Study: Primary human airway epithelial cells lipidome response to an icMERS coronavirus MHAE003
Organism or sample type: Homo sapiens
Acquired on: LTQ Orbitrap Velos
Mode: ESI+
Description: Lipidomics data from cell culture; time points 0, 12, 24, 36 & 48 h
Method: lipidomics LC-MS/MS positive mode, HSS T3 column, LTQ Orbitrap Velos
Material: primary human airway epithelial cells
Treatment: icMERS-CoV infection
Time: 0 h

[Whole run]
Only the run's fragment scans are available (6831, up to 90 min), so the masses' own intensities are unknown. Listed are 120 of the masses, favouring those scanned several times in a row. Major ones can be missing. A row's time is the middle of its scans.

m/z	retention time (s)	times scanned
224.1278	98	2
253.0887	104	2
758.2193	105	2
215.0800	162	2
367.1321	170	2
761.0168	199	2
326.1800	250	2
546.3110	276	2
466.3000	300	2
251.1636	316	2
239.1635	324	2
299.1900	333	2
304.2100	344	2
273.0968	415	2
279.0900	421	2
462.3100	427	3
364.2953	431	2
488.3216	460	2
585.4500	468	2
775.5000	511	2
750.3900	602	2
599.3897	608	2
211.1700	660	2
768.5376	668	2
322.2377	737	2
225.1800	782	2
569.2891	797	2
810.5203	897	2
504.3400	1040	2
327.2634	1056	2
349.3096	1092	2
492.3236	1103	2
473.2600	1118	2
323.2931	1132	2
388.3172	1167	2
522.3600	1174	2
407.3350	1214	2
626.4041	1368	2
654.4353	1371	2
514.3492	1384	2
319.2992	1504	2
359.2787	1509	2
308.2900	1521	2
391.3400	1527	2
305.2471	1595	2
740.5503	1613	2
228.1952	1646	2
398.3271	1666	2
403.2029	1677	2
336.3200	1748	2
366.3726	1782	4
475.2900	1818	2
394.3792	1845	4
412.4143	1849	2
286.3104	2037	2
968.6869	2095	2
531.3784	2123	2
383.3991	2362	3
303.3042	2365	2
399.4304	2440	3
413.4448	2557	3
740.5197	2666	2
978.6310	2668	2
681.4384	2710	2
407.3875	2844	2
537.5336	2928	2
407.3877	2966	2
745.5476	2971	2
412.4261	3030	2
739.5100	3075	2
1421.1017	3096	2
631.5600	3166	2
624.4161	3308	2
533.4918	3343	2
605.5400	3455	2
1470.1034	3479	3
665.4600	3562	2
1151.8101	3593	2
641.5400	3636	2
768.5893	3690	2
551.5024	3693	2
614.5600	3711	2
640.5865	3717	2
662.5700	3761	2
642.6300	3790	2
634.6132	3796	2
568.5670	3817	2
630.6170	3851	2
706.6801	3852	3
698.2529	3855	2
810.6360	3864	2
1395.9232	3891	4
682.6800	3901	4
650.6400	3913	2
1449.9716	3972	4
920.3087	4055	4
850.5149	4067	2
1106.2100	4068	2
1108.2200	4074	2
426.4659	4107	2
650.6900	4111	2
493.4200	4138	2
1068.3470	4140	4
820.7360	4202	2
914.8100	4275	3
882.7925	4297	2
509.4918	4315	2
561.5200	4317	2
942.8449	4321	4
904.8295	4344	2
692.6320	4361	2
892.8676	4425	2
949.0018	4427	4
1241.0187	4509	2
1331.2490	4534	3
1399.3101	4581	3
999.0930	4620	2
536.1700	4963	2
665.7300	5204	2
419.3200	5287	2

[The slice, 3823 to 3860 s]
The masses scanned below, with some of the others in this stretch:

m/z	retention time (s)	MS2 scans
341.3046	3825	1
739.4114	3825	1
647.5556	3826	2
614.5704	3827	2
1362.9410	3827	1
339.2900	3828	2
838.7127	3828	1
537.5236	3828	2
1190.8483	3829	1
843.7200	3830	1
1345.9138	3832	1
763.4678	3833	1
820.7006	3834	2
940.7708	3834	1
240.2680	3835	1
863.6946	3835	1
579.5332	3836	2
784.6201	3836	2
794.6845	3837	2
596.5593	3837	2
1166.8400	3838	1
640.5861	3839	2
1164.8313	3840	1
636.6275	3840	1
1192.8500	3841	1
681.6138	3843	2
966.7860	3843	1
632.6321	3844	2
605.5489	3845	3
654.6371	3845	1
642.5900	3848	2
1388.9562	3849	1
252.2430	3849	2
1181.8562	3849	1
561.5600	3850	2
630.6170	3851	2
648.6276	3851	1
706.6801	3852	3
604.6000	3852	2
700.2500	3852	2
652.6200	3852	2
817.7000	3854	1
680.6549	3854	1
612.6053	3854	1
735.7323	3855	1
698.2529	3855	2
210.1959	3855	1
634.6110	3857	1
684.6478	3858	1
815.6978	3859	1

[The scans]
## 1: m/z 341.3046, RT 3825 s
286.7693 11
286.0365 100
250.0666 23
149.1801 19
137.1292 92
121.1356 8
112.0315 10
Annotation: Composition C21H41O3+; not identified further. This scan alone may not settle the call. Much of the strong signal is not assigned to this ion.

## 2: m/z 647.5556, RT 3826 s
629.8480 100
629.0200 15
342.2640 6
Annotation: Reads as inorganic or metal-containing ion. (p = 0.65)

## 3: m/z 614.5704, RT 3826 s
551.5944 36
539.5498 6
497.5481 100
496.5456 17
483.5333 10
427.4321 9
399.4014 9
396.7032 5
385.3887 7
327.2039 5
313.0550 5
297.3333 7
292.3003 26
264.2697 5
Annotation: Ion formula probably C37H76NO5+. This ion alone may not settle the call.

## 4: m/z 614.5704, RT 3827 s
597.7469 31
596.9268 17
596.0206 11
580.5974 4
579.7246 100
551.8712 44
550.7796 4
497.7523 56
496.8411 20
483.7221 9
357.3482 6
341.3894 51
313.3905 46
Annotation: Ion formula probably C37H76NO5+. This ion alone may not settle the call. Much of the strong signal is not assigned to this ion.

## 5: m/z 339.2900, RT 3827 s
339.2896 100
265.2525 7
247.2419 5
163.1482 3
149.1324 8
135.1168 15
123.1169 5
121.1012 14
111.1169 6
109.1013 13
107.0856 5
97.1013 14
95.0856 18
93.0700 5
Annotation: Ion C21H39O3+, likely [M+H-H2O]+ of C21H40O4; structure open. (p = 0.84).
Peaks:
93.0700: C7H9+
95.0856: C7H11+
97.1013: C7H13+
107.0856: C8H11+
109.1013: C8H13+
111.1169: C8H15+
121.1012: C9H13+
123.1169: C9H15+
135.1168: C10H15+
149.1324: C11H17+
163.1482: C12H19+
247.2419: C18H31+ (loss of C3H8O3)
265.2525: C18H33O+ (loss of C3H6O2)
339.2896: C21H39O3+ precursor

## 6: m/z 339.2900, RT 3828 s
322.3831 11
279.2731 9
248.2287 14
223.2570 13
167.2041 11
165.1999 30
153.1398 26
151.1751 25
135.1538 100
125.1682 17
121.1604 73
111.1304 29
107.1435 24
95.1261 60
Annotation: Composition C21H39O3+; not identified further. This scan alone may not settle the call. Much of the strong signal is not assigned to this ion.

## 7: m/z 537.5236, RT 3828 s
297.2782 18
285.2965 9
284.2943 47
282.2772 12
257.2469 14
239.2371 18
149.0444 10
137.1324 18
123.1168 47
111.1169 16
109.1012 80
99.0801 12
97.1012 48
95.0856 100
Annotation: Candidate ion formulas, none certain: C35H69O3+ 0.71. The first would be C35H68O3 as [M+H]+. Assuming C35H69O3+: assigned ions: 297.2782 C19H37O2+, 257.2469 C16H33O2+, 239.2371 C16H31O+, 137.1324 C10H17+, 123.1168 C9H15+, 111.1169 C8H15+, 109.1012 C8H13+, 99.0801 C6H11O+, 97.1012 C7H13+, 95.0856 C7H11+.

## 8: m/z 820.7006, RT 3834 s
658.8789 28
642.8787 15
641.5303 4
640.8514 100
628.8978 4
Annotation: Composition C50H94NO7+; not identified further. This scan alone may not settle the call. Much of the strong signal is not assigned to this ion.

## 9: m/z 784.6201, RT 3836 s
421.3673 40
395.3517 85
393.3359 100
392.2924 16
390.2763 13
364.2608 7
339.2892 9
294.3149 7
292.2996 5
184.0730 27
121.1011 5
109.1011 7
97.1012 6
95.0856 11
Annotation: Composition C45H87NO7P+; not identified further. (p = 1.00).
Peaks:
95.0856: C7H11+
97.1012: C7H13+
109.1011: C8H13+
121.1011: C9H13+
184.0730: C5H15NO4P+
292.2996: C20H38N+
294.3149: C20H40N+
339.2892: C21H39O3+
364.2608: C18H39NO4P+
390.2763: C20H41NO4P+
392.2924: C20H43NO4P+
393.3359: C25H45O3+
395.3517: C25H47O3+
421.3673: C27H49O3+

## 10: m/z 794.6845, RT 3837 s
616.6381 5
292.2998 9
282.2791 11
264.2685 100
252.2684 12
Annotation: Ion C48H92NO7+, likely [M+H-H2O]+ of C48H93NO8; structure open. (p = 0.98).
Peaks:
252.2684: C17H34N+
264.2685: C18H34N+
282.2791: C18H36NO+
292.2998: C20H38N+
616.6381: C42H82NO+

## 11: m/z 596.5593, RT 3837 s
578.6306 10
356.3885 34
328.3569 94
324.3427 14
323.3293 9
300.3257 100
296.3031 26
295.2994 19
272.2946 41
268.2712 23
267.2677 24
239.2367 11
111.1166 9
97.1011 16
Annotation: Ion formula probably C37H74NO4+. (p = 0.83).
Peaks:
97.1011: C7H13+
111.1166: C8H15+
239.2367: C16H31O+
267.2677: C18H35O+
272.2946: C17H38NO+
295.2994: C20H39O+
300.3257: C19H42NO+
323.3293: C22H43O+
328.3569: C21H46NO+
356.3885: C23H50NO+

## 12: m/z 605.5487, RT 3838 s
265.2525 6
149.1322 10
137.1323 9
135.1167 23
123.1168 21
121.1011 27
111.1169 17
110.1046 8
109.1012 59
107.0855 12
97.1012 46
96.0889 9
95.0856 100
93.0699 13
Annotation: Ion C39H73O4+, likely [M+H-H2O]+ of C39H74O5; structure open. (p = 0.93).
Peaks:
93.0699: C7H9+
95.0856: C7H11+
97.1012: C7H13+
107.0855: C8H11+
109.1012: C8H13+
111.1169: C8H15+
121.1011: C9H13+
123.1168: C9H15+
135.1167: C10H15+
137.1323: C10H17+
149.1322: C11H17+
265.2525: C18H33O+

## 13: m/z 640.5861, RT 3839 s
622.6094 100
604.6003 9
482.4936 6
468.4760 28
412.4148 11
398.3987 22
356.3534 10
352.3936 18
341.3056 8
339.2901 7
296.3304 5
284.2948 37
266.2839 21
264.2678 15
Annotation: Composition C39H78NO5+; not identified further. (p = 0.98). Class: Glycerolipids.
Peaks:
264.2678: C18H34N+
266.2839: C18H36N+
284.2948: C18H38NO+
296.3304: C20H42N+
339.2901: C21H39O3+
341.3056: C21H41O3+
352.3936: C24H50N+
356.3534: C22H46NO2+
398.3987: C25H52NO2+
412.4148: C26H54NO2+
468.4760: C30H62NO2+
482.4936: C31H64NO2+

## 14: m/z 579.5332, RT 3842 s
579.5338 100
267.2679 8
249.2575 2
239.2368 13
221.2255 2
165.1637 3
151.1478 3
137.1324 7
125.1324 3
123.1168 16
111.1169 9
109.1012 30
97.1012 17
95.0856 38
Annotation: Composition C37H71O4+; not identified further. (p = 1.00). Class: Glycerolipids.
Peaks:
95.0856: C7H11+
97.1012: C7H13+
109.1012: C8H13+
111.1169: C8H15+
123.1168: C9H15+
125.1324: C9H17+
137.1324: C10H17+
151.1478: C11H19+
165.1637: C12H21+
221.2255: C16H29+
239.2368: C16H31O+
249.2575: C18H33+
267.2679: C18H35O+
579.5338: C37H71O4+ precursor

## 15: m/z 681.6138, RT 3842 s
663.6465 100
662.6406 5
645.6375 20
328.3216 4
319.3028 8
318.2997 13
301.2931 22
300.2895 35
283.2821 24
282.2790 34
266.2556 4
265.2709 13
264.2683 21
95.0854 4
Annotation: Ion formula probably C41H81N2O5+. This ion alone may not settle the call. Much of the strong signal is not assigned to this ion.

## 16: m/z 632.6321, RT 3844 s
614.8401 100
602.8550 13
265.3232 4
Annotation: Reads as inorganic or metal-containing ion. (p = 0.80)

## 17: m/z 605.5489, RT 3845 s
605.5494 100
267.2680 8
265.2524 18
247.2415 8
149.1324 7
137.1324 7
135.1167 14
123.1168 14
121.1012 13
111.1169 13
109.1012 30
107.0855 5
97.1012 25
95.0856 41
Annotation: Ion C39H73O4+, likely [M+H-H2O]+ of C39H74O5; structure open. (p = 0.95).
Peaks:
95.0856: C7H11+
97.1012: C7H13+
107.0855: C8H11+
109.1012: C8H13+
111.1169: C8H15+
121.1012: C9H13+
123.1168: C9H15+
135.1167: C10H15+
137.1324: C10H17+
149.1324: C11H17+
247.2415: C18H31+
265.2524: C18H33O+
267.2680: C18H35O+
605.5494: C39H73O4+ precursor

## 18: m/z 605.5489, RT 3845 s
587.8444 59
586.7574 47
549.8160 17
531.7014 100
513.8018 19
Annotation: Composition C39H73O4+; not identified further. This scan alone may not settle the call.

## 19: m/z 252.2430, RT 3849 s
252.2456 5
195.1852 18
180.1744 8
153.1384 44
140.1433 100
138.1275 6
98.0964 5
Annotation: Ion C15H30N3+, likely [M+H]+ of C15H29N3; structure open. (p = 0.98).
Peaks:
98.0964: C6H12N+
138.1275: C9H16N+
140.1433: C9H18N+
153.1384: C9H17N2+ (loss of C6H13N)
180.1744: C12H22N+ (loss of C3H8N2)
195.1852: C12H23N2+ (loss of C3H7N)
252.2456: C15H30N3+ precursor

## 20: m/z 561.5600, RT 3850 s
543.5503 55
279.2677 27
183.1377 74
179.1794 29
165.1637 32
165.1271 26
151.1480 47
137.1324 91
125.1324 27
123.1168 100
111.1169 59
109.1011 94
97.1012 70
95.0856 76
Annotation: Ion formula probably C38H73O2+. (p = 0.78).
Peaks:
95.0856: C7H11+
97.1012: C7H13+
109.1011: C8H13+
111.1169: C8H15+
123.1168: C9H15+
125.1324: C9H17+
137.1324: C10H17+
151.1480: C11H19+
165.1271: C11H17O+
165.1637: C12H21+
179.1794: C13H23+
183.1377: C11H19O2+
279.2677: C19H35O+
543.5503: C38H71O+ (loss of H2O)

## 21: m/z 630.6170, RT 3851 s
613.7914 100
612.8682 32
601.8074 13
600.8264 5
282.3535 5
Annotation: Reads as inorganic or metal-containing ion. (p = 0.80)

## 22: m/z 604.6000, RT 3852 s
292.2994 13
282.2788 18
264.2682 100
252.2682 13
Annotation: The fragments point to ceramide: Cer 18:1;O2/22:0, C40H79NO3, [M+H-H2O]+.
Peaks:
252.2682: C17H34N+
264.2682: C18H34N+
282.2788: C18H36NO+
292.2994: C20H38N+

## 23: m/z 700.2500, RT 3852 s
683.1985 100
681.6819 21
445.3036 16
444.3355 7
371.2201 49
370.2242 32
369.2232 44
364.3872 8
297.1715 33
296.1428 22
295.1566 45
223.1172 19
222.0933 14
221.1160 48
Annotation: Reads as siloxane background ion. This scan alone may not settle the call. (p = 0.93)

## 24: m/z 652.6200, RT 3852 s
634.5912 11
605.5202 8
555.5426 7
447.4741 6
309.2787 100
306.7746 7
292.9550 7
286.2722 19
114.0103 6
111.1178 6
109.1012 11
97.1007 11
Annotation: Low-mass fragments fit 109.1012 C8H13+, 97.1007 C7H13+. Candidate ion formulas, none certain: C41H82NO4+ 0.33.

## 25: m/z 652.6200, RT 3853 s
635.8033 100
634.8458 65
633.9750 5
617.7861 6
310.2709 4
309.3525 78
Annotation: Reads as inorganic or metal-containing ion. (p = 0.65)

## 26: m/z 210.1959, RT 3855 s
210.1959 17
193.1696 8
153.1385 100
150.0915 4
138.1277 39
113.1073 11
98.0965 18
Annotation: Ion C12H24N3+, likely [M+H]+ of C12H23N3; structure open. (p = 0.85).
Peaks:
98.0965: C6H12N+
113.1073: C6H13N2+ (loss of C6H11N)
138.1277: C9H16N+ (loss of C3H8N2)
153.1385: C9H17N2+ (loss of C3H7N)
193.1696: C12H21N2+ (loss of NH3)
210.1959: C12H24N3+ precursor

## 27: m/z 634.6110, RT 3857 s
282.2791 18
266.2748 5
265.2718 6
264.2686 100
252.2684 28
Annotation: The fragments point to ceramide: Cer 18:1;O2/23:1, C41H79NO3, [M+H]+.
Peaks:
252.2684: C17H34N+
264.2686: C18H34N+
282.2791: C18H36NO+

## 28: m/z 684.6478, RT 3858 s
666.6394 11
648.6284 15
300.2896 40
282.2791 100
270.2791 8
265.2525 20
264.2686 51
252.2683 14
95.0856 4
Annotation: Composition C42H86NO5+; not identified further. (p = 1.00).
Peaks:
95.0856: C7H11+
252.2683: C17H34N+
264.2686: C18H34N+
265.2525: C18H33O+
270.2791: C17H36NO+
282.2791: C18H36NO+
300.2896: C18H38NO2+
648.6284: C42H82NO3+ (loss of 2 H2O)
666.6394: C42H84NO4+ (loss of H2O)

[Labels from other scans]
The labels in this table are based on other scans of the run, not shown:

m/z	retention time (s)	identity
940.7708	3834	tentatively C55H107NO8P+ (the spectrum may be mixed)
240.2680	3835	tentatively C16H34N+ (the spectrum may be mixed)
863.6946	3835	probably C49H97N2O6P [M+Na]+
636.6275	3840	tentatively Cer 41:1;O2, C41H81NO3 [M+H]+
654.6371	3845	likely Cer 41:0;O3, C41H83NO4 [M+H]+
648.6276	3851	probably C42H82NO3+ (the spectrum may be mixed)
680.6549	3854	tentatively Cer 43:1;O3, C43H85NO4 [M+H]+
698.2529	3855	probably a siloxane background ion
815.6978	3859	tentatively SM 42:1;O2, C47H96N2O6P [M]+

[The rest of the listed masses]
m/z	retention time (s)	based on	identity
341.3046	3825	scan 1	probably C21H41O3+ (the spectrum may be mixed)
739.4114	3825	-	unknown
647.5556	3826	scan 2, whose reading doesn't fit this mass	unknown
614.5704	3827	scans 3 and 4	tentatively C37H76NO5+
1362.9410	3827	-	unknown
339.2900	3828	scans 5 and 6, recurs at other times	probably C21H40O4 [M+H-H2O]+ (perhaps background, or a peak's tail)
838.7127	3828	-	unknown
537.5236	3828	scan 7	unknown
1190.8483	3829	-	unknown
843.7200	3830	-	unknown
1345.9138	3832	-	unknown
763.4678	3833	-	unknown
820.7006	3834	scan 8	probably C50H94NO7+ (the spectrum may be mixed)
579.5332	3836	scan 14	C37H71O4+
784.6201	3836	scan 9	C45H87NO7P+
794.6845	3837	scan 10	probably C48H93NO8 [M+H-H2O]+
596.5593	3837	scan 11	tentatively C37H74NO4+
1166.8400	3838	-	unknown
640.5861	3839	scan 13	C39H78NO5+
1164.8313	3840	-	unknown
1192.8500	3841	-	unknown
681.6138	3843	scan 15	tentatively C41H81N2O5+ (the spectrum may be mixed)
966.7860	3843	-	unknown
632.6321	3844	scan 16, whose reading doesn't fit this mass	unknown
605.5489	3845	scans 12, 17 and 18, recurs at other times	probably C39H74O5 [M+H-H2O]+ (perhaps background, or a peak's tail)
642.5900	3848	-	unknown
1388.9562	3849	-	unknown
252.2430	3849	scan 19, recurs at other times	probably C15H29N3 [M+H]+ (perhaps background, or a peak's tail)
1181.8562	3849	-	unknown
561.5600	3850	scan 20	tentatively C38H73O2+
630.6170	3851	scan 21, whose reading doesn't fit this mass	unknown
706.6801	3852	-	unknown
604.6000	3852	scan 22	Cer 18:1;O2/22:0, C40H79NO3 [M+H-H2O]+
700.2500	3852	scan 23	probably a siloxane background ion
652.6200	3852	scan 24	unknown
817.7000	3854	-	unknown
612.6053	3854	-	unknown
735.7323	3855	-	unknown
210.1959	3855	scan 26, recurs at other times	probably C12H23N3 [M+H]+ (perhaps background, or a peak's tail)
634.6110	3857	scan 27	Cer 18:1;O2/23:1, C41H79NO3 [M+H]+
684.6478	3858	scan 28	C42H86NO5+